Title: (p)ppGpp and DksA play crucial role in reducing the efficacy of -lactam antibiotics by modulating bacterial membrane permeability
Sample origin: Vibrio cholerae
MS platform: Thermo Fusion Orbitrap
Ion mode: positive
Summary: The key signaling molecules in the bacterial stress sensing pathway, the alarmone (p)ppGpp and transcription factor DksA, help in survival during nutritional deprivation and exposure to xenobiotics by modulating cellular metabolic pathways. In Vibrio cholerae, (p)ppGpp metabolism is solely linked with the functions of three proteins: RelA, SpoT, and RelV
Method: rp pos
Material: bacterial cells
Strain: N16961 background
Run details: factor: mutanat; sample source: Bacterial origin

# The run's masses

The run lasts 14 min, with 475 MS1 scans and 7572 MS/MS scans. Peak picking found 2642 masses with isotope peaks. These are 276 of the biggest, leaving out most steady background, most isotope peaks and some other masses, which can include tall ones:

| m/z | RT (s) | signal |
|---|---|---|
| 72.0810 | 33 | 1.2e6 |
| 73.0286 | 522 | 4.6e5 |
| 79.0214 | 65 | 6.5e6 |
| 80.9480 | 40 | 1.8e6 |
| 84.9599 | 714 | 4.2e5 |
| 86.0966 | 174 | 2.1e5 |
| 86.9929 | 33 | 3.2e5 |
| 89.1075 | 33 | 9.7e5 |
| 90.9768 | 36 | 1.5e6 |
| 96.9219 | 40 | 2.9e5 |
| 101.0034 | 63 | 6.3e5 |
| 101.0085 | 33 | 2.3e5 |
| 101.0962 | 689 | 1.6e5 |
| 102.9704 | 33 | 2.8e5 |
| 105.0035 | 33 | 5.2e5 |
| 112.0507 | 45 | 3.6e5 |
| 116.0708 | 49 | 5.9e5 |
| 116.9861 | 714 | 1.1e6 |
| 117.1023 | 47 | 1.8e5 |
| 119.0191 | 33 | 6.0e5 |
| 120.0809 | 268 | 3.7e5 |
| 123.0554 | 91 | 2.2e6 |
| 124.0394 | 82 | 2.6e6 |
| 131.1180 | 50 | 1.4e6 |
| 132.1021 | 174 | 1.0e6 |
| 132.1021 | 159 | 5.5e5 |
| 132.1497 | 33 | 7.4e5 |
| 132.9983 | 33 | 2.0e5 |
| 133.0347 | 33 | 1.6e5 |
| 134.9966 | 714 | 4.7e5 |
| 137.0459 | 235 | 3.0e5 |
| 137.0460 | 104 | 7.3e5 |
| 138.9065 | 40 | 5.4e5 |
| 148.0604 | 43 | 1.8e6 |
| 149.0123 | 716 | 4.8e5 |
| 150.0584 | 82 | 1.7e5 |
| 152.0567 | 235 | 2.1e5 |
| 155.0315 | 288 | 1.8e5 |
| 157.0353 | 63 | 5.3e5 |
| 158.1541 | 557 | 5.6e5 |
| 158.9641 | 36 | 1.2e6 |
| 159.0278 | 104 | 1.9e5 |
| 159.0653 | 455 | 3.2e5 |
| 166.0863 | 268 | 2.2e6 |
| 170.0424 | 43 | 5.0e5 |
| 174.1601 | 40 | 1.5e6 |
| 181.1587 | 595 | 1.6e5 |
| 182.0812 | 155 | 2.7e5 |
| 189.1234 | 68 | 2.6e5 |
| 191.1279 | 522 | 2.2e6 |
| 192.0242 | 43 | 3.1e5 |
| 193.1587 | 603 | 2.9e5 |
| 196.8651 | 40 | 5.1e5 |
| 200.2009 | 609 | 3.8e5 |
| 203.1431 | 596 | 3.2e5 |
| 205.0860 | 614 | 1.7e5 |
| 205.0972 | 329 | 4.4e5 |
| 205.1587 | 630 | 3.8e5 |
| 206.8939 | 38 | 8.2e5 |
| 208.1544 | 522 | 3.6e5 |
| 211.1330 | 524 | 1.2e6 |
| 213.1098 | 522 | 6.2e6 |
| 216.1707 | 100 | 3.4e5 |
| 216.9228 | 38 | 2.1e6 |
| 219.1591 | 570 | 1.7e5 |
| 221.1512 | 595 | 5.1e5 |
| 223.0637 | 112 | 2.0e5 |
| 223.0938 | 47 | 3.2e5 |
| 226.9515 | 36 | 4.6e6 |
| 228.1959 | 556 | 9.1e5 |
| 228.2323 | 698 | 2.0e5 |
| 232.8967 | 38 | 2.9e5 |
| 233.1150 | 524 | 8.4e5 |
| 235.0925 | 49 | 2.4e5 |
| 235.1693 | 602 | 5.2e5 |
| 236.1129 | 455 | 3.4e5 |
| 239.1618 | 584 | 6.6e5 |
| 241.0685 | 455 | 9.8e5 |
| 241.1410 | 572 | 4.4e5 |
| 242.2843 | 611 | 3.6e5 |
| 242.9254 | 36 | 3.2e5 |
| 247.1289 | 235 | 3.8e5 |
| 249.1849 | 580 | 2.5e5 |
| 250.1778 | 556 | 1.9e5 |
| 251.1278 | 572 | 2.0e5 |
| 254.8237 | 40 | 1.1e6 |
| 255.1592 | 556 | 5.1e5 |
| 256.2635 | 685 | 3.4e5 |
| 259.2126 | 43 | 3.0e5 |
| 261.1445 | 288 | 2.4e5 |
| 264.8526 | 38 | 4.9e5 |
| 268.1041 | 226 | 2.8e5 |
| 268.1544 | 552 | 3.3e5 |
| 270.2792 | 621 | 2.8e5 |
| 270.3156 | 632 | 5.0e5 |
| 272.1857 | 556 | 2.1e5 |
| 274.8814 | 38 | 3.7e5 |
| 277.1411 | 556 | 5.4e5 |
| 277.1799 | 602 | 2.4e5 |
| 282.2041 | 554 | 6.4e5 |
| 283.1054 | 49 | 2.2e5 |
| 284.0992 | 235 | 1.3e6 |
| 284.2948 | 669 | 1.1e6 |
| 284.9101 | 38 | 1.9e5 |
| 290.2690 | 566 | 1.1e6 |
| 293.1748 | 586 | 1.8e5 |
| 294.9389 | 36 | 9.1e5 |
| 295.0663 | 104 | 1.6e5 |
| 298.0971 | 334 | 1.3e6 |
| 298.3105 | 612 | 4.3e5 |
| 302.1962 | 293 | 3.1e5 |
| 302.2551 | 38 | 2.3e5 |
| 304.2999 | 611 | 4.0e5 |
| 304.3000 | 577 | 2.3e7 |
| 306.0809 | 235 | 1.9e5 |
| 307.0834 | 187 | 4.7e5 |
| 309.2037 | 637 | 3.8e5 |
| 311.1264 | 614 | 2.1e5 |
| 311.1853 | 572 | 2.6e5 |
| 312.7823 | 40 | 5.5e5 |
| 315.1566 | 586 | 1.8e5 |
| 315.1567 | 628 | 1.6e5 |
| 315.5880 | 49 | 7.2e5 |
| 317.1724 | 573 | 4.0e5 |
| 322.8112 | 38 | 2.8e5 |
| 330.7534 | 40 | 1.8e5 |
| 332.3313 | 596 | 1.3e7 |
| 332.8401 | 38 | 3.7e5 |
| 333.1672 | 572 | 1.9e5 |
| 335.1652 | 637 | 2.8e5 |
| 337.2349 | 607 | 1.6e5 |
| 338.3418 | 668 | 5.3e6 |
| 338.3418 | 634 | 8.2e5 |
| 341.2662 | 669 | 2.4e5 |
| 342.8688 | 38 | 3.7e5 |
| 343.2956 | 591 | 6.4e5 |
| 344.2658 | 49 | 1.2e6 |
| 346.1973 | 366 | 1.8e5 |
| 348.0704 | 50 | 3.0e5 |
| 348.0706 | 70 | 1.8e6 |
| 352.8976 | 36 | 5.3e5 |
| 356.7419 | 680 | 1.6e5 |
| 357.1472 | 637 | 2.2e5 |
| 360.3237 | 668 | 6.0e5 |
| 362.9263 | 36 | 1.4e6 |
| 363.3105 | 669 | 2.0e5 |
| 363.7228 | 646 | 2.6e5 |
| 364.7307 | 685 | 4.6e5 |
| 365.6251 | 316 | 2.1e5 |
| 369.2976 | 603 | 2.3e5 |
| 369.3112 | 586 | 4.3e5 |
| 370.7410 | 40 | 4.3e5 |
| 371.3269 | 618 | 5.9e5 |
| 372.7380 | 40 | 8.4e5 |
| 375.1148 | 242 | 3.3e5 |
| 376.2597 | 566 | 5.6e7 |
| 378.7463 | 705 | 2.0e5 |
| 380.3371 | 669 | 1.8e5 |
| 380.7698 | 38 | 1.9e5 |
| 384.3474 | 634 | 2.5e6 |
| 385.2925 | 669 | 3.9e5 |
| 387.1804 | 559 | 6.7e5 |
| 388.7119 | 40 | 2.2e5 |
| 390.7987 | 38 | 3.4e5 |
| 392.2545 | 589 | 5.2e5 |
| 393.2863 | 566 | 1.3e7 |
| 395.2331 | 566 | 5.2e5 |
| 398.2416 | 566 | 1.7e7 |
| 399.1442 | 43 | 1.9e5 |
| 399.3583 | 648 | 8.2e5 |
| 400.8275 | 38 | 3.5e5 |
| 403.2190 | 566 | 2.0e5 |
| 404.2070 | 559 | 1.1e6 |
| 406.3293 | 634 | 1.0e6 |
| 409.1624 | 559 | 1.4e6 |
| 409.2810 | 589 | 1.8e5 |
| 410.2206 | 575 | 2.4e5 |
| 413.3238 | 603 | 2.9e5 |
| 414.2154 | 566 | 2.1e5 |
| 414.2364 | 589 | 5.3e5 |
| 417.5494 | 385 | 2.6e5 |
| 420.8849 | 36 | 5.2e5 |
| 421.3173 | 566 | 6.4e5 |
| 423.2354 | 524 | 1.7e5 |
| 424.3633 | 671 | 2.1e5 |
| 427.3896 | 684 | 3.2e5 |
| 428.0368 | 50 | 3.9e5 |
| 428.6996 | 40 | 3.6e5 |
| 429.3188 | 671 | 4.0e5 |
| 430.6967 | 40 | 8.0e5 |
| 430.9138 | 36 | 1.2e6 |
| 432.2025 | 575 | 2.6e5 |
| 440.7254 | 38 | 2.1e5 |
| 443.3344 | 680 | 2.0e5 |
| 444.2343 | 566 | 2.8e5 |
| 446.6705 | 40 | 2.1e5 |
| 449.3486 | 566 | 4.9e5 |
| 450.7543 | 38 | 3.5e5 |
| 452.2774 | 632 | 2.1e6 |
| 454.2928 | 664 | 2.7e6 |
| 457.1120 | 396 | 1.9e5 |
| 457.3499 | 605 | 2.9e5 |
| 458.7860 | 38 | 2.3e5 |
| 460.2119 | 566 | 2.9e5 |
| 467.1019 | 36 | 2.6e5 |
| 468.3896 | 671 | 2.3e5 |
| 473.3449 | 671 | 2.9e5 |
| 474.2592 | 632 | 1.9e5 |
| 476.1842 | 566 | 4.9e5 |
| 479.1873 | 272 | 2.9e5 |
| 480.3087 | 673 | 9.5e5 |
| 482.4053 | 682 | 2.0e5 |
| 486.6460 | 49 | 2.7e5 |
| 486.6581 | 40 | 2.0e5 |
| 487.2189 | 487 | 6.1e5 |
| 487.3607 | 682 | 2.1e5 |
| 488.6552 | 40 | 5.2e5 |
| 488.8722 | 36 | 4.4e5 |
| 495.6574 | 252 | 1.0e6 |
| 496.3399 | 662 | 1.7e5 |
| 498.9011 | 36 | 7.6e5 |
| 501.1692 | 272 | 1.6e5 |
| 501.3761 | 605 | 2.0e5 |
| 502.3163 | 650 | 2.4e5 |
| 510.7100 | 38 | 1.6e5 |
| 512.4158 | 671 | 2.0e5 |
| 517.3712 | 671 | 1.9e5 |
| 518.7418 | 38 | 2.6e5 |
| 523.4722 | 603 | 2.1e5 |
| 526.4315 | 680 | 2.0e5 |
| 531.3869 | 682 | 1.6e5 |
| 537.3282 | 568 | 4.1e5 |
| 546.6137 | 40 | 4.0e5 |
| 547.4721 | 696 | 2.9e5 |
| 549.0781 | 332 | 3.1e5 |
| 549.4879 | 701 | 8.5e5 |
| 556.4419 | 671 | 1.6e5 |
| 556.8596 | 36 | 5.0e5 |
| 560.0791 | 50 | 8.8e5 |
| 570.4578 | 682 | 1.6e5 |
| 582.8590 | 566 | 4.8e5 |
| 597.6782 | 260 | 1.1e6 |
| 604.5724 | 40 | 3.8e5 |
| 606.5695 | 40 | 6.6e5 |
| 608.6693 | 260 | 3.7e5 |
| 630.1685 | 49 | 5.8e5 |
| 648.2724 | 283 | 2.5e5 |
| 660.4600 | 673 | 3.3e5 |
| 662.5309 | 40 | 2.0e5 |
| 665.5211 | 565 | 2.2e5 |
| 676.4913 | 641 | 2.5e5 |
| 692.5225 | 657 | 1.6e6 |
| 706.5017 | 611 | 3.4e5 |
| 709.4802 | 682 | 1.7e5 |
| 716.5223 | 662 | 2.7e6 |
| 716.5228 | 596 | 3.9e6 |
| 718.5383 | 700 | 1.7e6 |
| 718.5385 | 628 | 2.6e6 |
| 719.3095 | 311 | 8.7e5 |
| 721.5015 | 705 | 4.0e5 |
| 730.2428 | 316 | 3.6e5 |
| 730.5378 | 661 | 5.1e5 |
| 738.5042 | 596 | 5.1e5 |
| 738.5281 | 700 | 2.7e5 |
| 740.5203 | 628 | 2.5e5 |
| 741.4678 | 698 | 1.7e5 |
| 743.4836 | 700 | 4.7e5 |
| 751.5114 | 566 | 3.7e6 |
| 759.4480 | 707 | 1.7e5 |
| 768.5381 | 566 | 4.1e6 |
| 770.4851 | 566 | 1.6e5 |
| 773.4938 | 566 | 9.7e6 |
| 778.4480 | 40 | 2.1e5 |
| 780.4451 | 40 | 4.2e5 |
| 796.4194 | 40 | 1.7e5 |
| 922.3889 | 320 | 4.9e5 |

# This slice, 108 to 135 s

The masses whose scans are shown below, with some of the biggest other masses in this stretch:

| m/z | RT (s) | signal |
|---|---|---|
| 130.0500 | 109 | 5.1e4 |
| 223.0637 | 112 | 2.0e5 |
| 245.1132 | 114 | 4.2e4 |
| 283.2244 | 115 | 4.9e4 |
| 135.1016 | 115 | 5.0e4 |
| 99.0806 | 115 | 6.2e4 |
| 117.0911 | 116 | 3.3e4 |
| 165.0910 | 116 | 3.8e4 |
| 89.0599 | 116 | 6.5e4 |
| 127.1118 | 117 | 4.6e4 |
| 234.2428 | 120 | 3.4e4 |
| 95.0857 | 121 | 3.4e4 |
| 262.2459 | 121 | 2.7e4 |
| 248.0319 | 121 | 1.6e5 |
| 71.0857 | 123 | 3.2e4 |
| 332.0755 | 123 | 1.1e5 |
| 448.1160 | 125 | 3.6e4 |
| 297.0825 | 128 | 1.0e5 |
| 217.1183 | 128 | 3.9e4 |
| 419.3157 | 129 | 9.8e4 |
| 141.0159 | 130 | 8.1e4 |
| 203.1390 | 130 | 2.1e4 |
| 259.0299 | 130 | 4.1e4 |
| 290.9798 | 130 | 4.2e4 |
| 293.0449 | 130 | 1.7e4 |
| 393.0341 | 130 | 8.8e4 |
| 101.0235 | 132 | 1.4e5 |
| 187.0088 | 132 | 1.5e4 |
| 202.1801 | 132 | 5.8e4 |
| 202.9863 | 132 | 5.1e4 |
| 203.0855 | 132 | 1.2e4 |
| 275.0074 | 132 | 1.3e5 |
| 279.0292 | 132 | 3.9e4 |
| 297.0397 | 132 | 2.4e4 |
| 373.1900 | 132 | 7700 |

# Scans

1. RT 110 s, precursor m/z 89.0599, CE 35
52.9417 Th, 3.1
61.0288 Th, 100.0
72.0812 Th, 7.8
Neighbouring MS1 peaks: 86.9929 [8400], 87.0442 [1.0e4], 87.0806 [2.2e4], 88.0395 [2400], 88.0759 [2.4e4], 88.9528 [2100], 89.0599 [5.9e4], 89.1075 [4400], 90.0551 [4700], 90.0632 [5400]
The ion is C4H9O2+. Estimated probability 0.96.
Chance of each structure for C4H8O2 [M+H]+:
- Ethyl acetate, CCOC(C)=O, p=36%
- Isopropyl formate, CC(C)OC=O, p=6%
- none of these, p=58%
Assigned peaks:
- 61.0288 = C2H5O2+ loss of C2H4

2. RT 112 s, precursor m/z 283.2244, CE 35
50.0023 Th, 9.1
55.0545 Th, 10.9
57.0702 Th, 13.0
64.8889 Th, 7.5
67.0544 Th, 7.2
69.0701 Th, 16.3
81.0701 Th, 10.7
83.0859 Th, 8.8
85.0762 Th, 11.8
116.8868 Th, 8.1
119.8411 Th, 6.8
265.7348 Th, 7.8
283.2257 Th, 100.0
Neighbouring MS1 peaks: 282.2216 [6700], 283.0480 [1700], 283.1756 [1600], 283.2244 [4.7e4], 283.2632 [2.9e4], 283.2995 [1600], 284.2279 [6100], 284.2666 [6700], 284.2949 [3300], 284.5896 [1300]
C15H32NaO3+; most likely C15H32O3 as [M+Na]+. No structure assigned. Estimated probability 0.90. Likely class: Organooxygen compounds. Another ion of the same compound would help confirm this.
Assigned peaks:
- 55.0545 = C4H7+
- 57.0702 = C4H9+
- 67.0544 = C5H7+
- 69.0701 = C5H9+
- 81.0701 = C6H9+
- 83.0859 = C6H11+
- 283.2257 = C15H32NaO3+ (precursor)

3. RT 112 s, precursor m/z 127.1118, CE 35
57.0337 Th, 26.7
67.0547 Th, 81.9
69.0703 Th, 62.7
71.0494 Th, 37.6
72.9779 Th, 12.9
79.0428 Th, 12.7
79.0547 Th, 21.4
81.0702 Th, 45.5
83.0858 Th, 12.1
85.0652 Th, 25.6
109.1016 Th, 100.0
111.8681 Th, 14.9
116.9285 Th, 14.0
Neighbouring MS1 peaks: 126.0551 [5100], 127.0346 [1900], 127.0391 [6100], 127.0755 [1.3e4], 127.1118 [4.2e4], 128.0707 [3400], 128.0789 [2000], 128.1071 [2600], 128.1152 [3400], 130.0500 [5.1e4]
C8H15O+; most likely C8H14O as [M+H]+. No structure assigned. Estimated probability 0.91.
Assigned peaks:
- 57.0337 = C3H5O+ loss of C5H10
- 67.0547 = C5H7+ loss of C3H8O
- 69.0703 = C5H9+ loss of C3H6O
- 71.0494 = C4H7O+ loss of C4H8
- 79.0547 = C6H7+
- 81.0702 = C6H9+ loss of C2H6O
- 83.0858 = C6H11+ loss of C2H4O
- 85.0652 = C5H9O+ loss of C3H6
- 109.1016 = C8H13+ loss of H2O

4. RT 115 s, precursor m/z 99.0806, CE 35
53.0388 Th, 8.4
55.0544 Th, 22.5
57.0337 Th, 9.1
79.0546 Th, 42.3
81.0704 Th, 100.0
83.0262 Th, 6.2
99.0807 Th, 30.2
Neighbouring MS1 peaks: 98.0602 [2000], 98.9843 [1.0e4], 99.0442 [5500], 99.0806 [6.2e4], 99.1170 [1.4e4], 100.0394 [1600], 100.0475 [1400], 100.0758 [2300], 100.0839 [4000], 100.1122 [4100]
C6H11O+; most likely C6H10O as [M+H]+. No structure assigned. Estimated probability 0.78.
Chance of each structure for C6H10O [M+H]+:
- Cyclohexanone, O=C1CCCCC1, p=21%
- 3-methylcyclopentanone, CC1CCC(=O)C1, p=8%
- 4-hexen-3-one, CC=CC(=O)CC, p=7%
- none of these, p=64%
Assigned peaks:
- 53.0388 = C4H5+ loss of C2H6O
- 55.0544 = C4H7+ loss of C2H4O
- 57.0337 = C3H5O+ loss of C3H6
- 81.0704 = C6H9+ loss of H2O
- 99.0807 = C6H11O+ (precursor)

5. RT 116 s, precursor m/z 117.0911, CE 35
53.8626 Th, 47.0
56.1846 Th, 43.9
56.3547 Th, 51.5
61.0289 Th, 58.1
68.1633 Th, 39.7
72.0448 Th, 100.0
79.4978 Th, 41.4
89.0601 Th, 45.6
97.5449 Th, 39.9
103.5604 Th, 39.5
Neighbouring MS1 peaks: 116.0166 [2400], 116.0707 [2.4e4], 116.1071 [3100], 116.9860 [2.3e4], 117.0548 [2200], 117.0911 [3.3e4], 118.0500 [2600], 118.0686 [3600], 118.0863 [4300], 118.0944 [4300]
C6H13O2+; most likely C6H12O2 as [M+H]+. No structure assigned. Some main peaks are unassigned, so the spectrum may be mixed.

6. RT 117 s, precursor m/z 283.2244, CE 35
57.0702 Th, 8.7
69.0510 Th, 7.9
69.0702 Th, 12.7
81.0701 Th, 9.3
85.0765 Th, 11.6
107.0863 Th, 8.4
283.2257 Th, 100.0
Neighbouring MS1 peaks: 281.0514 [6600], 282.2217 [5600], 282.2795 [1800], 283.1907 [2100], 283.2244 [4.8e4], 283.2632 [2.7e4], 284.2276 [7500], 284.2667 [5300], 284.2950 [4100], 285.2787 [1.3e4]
C15H32NaO3+; most likely C15H32O3 as [M+Na]+. No structure assigned. Estimated probability 0.90. Likely class: Organooxygen compounds. Another ion of the same compound would help confirm this.
Assigned peaks:
- 57.0702 = C4H9+
- 69.0702 = C5H9+
- 81.0701 = C6H9+
- 107.0863 = C8H11+
- 283.2257 = C15H32NaO3+ (precursor)

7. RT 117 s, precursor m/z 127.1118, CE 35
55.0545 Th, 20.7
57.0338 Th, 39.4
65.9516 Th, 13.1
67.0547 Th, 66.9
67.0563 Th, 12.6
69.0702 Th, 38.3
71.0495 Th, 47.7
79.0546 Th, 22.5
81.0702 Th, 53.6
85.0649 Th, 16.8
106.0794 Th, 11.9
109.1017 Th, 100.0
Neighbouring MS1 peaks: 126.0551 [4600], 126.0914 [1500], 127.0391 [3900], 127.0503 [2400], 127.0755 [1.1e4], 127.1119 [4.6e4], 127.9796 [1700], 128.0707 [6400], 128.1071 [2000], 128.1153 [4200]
C8H15O+; most likely C8H14O as [M+H]+. No structure assigned. Estimated probability 0.92.
Assigned peaks:
- 55.0545 = C4H7+ loss of C4H8O
- 57.0338 = C3H5O+ loss of C5H10
- 67.0547 = C5H7+ loss of C3H8O
- 69.0702 = C5H9+ loss of C3H6O
- 71.0495 = C4H7O+ loss of C4H8
- 79.0546 = C6H7+
- 81.0702 = C6H9+ loss of C2H6O
- 85.0649 = C5H9O+ loss of C3H6
- 109.1017 = C8H13+ loss of H2O

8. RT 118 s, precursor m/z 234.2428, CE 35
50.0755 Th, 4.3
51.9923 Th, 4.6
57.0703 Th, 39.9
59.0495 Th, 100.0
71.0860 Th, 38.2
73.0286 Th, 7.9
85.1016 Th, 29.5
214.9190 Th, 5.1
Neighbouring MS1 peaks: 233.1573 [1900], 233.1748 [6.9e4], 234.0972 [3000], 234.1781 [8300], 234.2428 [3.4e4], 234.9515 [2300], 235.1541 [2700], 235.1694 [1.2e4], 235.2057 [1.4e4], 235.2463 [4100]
C13H32NO2+; most likely C13H28O2 as [M+NH4]+. No structure assigned. Estimated probability 0.92. Likely class: Organooxygen compounds.
Assigned peaks:
- 57.0703 = C4H9+
- 59.0495 = C3H7O+
- 71.0860 = C5H11+
- 85.1016 = C6H13+

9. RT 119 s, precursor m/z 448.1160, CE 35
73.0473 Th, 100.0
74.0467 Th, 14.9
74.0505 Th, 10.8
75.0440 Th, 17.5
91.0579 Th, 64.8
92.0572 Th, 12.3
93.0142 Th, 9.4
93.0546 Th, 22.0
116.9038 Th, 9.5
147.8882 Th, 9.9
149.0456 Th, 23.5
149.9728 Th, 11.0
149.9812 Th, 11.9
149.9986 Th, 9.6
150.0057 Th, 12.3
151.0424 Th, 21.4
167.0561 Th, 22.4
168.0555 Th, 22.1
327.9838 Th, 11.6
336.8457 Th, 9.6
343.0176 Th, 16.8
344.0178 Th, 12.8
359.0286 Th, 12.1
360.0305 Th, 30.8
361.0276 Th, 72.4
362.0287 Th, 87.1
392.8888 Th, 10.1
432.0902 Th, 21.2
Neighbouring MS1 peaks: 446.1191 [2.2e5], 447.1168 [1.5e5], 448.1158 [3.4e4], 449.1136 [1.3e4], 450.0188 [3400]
Likely metal adduct ion. Estimated probability 0.89.

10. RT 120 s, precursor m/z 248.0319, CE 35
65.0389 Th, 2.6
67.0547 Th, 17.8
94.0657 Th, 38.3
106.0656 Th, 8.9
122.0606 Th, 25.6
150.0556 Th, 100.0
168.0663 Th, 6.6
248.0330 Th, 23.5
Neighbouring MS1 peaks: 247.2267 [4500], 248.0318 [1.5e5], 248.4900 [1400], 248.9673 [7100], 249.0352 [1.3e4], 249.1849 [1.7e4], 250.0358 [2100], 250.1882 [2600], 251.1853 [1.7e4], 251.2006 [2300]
Pyridoxal 5'-phosphate, C8H10NO6P, [M+H]+, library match (level 2). SMILES Cc1ncc(COP(=O)(O)O)c(C=O)c1O.
Assigned peaks:
- 65.0389 = C5H5+ loss of C3H6NO6P
- 67.0547 = C5H7+ loss of C3H4NO6P
- 94.0657 = C6H8N+ loss of C2H3O6P
- 106.0656 = C7H8N+ loss of CH3O6P
- 122.0606 = C7H8NO+ loss of CH3O5P
- 150.0556 = C8H8NO2+ (piece *Cc1cnc(C)c(O)c1C=O)
- 168.0663 = C8H10NO3+ (piece *OCc1cnc(C)c(O)c1C=O)
- 248.0330 = C8H11NO6P+ (precursor)

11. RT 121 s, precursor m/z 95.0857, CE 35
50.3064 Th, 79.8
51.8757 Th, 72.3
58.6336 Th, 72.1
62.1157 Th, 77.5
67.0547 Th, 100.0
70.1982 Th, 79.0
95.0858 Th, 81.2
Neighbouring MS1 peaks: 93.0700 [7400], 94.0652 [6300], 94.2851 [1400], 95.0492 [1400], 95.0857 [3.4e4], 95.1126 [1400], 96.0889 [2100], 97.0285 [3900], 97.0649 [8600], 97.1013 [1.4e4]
The ion is C7H11+. A better scan would help confirm this. Some main peaks are unassigned, so the spectrum may be mixed.

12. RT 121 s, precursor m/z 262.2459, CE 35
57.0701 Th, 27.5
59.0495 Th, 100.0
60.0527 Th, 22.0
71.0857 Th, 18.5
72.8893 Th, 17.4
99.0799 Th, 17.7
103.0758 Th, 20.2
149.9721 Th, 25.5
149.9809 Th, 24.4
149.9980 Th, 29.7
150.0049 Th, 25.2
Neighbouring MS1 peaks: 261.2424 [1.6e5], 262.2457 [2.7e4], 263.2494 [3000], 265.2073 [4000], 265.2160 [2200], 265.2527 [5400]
C15H33O3+; most likely C15H32O3 as [M+H]+. No structure assigned. Estimated probability 0.90. Likely class: Organooxygen compounds. The selected precursor is its M+1 isotope peak.

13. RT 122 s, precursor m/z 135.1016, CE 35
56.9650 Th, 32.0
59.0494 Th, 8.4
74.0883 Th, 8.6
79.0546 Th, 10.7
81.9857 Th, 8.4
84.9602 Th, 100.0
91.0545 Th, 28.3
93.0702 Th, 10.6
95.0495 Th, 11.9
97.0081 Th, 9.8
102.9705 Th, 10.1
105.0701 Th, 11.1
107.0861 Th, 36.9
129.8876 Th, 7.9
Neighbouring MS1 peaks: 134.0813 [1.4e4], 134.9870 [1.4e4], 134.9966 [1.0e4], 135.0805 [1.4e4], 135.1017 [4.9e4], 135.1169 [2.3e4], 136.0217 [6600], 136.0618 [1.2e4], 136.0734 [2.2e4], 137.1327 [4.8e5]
Ion formula probably C6H15O3+. Some main peaks are unassigned, so the spectrum may be mixed. The spectrum may be mixed.

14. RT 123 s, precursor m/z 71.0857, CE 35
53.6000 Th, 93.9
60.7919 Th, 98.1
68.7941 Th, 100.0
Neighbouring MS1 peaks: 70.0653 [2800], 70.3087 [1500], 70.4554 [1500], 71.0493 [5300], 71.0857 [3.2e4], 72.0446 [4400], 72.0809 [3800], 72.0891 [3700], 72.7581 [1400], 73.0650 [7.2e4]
The ion is C5H11+. Possibly formed in the source. Some main peaks are unassigned, so the spectrum may be mixed.

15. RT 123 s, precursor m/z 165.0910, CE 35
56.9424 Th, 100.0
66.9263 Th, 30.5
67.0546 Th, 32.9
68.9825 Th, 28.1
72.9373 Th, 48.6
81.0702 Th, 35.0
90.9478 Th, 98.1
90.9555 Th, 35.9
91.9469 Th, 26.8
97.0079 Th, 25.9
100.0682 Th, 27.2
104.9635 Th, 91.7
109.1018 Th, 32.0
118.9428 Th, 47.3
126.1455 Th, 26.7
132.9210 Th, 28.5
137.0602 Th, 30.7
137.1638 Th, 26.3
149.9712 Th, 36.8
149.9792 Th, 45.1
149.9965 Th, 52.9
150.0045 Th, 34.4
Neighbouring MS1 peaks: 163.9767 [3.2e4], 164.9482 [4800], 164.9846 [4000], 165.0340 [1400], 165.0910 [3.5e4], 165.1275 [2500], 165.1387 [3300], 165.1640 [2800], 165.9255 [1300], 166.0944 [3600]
Ion formula probably C10H13O2+. A better scan would help confirm this. Some main peaks are unassigned, so the spectrum may be mixed.

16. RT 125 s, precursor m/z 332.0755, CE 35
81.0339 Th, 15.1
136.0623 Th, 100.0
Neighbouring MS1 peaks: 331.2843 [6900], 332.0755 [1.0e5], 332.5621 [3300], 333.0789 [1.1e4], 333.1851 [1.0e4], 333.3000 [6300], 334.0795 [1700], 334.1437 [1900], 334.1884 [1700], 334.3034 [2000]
[M+H]+ of C10H14N5O6P: Deoxyadenosine monophosphate, Nc1ncnc2c1ncn2C1CC(O)C(COP(=O)(O)O)O1. Estimated probability 0.93.
Chance of each structure for C10H14N5O6P [M+H]+:
- Deoxyadenosine monophosphate, Nc1ncnc2c1ncn2C1CC(O)C(COP(=O)(O)O)O1, p=93%
- none of these, p=7%
Assigned peaks:
- 81.0339 = C5H5O+
- 136.0623 = C5H6N5+ protonated adenine

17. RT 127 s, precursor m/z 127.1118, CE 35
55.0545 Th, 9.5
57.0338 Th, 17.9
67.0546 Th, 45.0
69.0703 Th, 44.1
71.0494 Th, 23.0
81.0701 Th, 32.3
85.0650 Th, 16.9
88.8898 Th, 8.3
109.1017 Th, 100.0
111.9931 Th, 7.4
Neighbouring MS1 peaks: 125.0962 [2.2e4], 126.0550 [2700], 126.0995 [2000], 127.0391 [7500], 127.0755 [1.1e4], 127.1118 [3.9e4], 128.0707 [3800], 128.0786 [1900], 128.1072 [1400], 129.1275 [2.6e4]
C8H15O+; most likely C8H14O as [M+H]+. No structure assigned. Estimated probability 0.92.
Assigned peaks:
- 55.0545 = C4H7+ loss of C4H8O
- 57.0338 = C3H5O+ loss of C5H10
- 67.0546 = C5H7+ loss of C3H8O
- 69.0703 = C5H9+ loss of C3H6O
- 71.0494 = C4H7O+ loss of C4H8
- 81.0701 = C6H9+ loss of C2H6O
- 85.0650 = C5H9O+ loss of C3H6
- 109.1017 = C8H13+ loss of H2O

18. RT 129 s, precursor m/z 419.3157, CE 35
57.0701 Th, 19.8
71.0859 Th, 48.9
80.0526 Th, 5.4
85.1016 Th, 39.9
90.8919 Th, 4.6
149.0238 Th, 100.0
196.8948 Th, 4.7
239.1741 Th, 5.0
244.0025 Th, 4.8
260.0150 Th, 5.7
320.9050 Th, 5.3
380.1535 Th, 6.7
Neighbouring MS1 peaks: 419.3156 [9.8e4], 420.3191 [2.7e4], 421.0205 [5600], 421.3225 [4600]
Formula candidates: C26H43O4+ 0.87. The first would be C26H42O4 as [M+H]+. Under C26H43O4+: peaks explained: 149.0238 C8H5O3+, 85.1016 C6H13+, 71.0859 C5H11+, 57.0701 C4H9+.

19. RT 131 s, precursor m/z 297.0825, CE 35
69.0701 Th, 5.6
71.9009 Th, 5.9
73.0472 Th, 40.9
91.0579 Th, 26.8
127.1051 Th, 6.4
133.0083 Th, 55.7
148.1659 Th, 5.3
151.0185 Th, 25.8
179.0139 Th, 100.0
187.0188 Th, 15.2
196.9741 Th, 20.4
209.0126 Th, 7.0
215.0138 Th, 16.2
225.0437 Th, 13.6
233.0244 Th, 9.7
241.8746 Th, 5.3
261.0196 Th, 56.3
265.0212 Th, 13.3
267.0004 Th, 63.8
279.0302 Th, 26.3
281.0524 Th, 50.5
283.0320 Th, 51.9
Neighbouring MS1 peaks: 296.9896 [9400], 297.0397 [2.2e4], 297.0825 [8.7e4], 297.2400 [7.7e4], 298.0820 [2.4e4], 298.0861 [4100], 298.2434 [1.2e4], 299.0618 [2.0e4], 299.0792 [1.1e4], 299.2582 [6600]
Likely siloxane background ion. A better scan would help confirm this. Estimated probability 0.93. The spectrum may be mixed.

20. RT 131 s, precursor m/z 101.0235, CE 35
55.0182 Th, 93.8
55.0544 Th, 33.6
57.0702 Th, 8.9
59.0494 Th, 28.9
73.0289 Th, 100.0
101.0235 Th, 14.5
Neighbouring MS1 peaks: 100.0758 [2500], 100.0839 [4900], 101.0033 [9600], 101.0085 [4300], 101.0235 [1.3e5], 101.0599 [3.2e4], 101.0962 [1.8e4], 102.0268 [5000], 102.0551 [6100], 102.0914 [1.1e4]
The ion is C4H5O3+. Estimated probability 0.99.
Chance of each structure:
- Succinic acid, O=C(O)CCC(=O)O as [M+H-H2O]+, p=22%
- Succinic anhydride, O=C1CCC(=O)O1 as [M+H]+, p=6%
- none of these, p=72%
Assigned peaks:
- 55.0182 = C3H3O+ loss of CH2O2
- 73.0289 = C3H5O2+ loss of CO
- 101.0235 = C4H5O3+ (precursor)

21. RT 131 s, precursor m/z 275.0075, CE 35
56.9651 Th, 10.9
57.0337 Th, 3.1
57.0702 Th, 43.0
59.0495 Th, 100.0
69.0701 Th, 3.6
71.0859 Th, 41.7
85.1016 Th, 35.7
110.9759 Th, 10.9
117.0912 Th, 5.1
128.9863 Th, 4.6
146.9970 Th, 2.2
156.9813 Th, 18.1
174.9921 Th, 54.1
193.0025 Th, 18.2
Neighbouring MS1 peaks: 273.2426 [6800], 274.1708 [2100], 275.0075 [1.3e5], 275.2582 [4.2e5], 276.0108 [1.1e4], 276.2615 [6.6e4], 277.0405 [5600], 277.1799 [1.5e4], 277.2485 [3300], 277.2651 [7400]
Low-mass fragments fit 71.0859 C5H11+, 59.0495 C3H7O+, 57.0702 C4H9+. Formula candidates: C6H11O10S+ 0.49. The spectrum may be mixed.

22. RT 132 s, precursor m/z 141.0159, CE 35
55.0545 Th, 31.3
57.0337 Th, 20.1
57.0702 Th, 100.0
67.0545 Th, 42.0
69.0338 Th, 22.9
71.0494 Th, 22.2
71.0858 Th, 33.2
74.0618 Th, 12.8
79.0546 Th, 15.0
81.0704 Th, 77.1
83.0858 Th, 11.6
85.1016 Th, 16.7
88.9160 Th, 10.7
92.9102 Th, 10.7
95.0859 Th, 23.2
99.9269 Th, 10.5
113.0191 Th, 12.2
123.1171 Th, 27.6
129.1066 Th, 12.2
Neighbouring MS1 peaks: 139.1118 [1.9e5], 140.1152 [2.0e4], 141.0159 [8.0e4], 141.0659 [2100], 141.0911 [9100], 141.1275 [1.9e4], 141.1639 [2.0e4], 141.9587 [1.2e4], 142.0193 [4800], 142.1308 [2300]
Low-mass fragments fit 69.0338 C4H5O+, 57.0337 C3H5O+.

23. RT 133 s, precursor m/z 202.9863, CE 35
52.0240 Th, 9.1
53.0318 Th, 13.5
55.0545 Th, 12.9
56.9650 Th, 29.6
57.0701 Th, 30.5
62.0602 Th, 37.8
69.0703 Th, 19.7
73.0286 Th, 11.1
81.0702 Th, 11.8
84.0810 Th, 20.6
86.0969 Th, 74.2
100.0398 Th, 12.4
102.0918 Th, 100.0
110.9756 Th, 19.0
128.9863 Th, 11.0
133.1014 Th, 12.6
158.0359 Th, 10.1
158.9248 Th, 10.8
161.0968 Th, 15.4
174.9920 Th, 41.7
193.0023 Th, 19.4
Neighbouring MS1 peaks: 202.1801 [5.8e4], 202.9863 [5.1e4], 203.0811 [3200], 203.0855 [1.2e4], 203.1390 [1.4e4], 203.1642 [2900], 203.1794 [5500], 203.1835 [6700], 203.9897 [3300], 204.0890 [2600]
Precursor loses CO to 174.9920. The spectrum may be mixed.

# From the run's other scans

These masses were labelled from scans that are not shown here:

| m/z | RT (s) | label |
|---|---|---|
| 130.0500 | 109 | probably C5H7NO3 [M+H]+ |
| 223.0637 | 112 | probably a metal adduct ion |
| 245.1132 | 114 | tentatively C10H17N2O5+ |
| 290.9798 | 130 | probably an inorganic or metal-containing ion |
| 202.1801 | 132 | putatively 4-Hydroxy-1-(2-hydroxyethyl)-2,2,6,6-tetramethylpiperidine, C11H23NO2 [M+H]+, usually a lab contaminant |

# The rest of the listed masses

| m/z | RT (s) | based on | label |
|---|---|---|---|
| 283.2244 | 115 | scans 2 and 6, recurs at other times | probably C15H32O3 [M+Na]+ (perhaps background, or a peak's tail) |
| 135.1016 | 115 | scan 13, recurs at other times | tentatively C6H15O3+ (the spectrum may be mixed) (perhaps background, or a peak's tail) |
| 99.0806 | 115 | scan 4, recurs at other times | probably C6H10O [M+H]+ (perhaps background, or a peak's tail) |
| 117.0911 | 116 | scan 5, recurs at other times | probably C6H12O2 [M+H]+ (the spectrum may be mixed) (perhaps background, or a peak's tail) |
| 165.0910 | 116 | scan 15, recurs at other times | tentatively C10H13O2+ (the spectrum may be mixed) (perhaps background, or a peak's tail) |
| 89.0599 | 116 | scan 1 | C4H9O2+ |
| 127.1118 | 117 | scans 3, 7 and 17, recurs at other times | probably C8H14O [M+H]+ (perhaps background, or a peak's tail) |
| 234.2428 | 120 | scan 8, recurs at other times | probably C13H28O2 [M+NH4]+ (perhaps background, or a peak's tail) |
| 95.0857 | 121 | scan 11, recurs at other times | probably C7H11+ (the spectrum may be mixed) (perhaps background, or a peak's tail) |
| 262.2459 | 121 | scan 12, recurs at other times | perhaps an isotope peak of C15H33O3+ (perhaps background, or a peak's tail) |
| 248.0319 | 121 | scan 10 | putatively Pyridoxal 5'-phosphate, C8H10NO6P [M+H]+ |
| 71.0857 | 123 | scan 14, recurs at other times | probably C5H11+ (the spectrum may be mixed) (perhaps background, or a peak's tail) |
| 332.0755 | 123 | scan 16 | Deoxyadenosine monophosphate, C10H14N5O6P [M+H]+ |
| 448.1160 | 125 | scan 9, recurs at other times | probably a metal adduct ion (perhaps background, or a peak's tail) |
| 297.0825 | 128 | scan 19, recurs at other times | probably a siloxane background ion (perhaps background, or a peak's tail) |
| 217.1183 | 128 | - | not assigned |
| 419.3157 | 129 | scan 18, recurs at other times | not assigned (perhaps background, or a peak's tail) |
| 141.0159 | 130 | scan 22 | not assigned |
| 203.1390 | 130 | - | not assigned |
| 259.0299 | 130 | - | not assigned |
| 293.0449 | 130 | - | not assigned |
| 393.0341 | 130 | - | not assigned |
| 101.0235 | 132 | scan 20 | C4H5O3+ |
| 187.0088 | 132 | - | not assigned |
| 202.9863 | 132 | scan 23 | not assigned |
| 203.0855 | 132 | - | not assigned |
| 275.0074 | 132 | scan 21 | not assigned |
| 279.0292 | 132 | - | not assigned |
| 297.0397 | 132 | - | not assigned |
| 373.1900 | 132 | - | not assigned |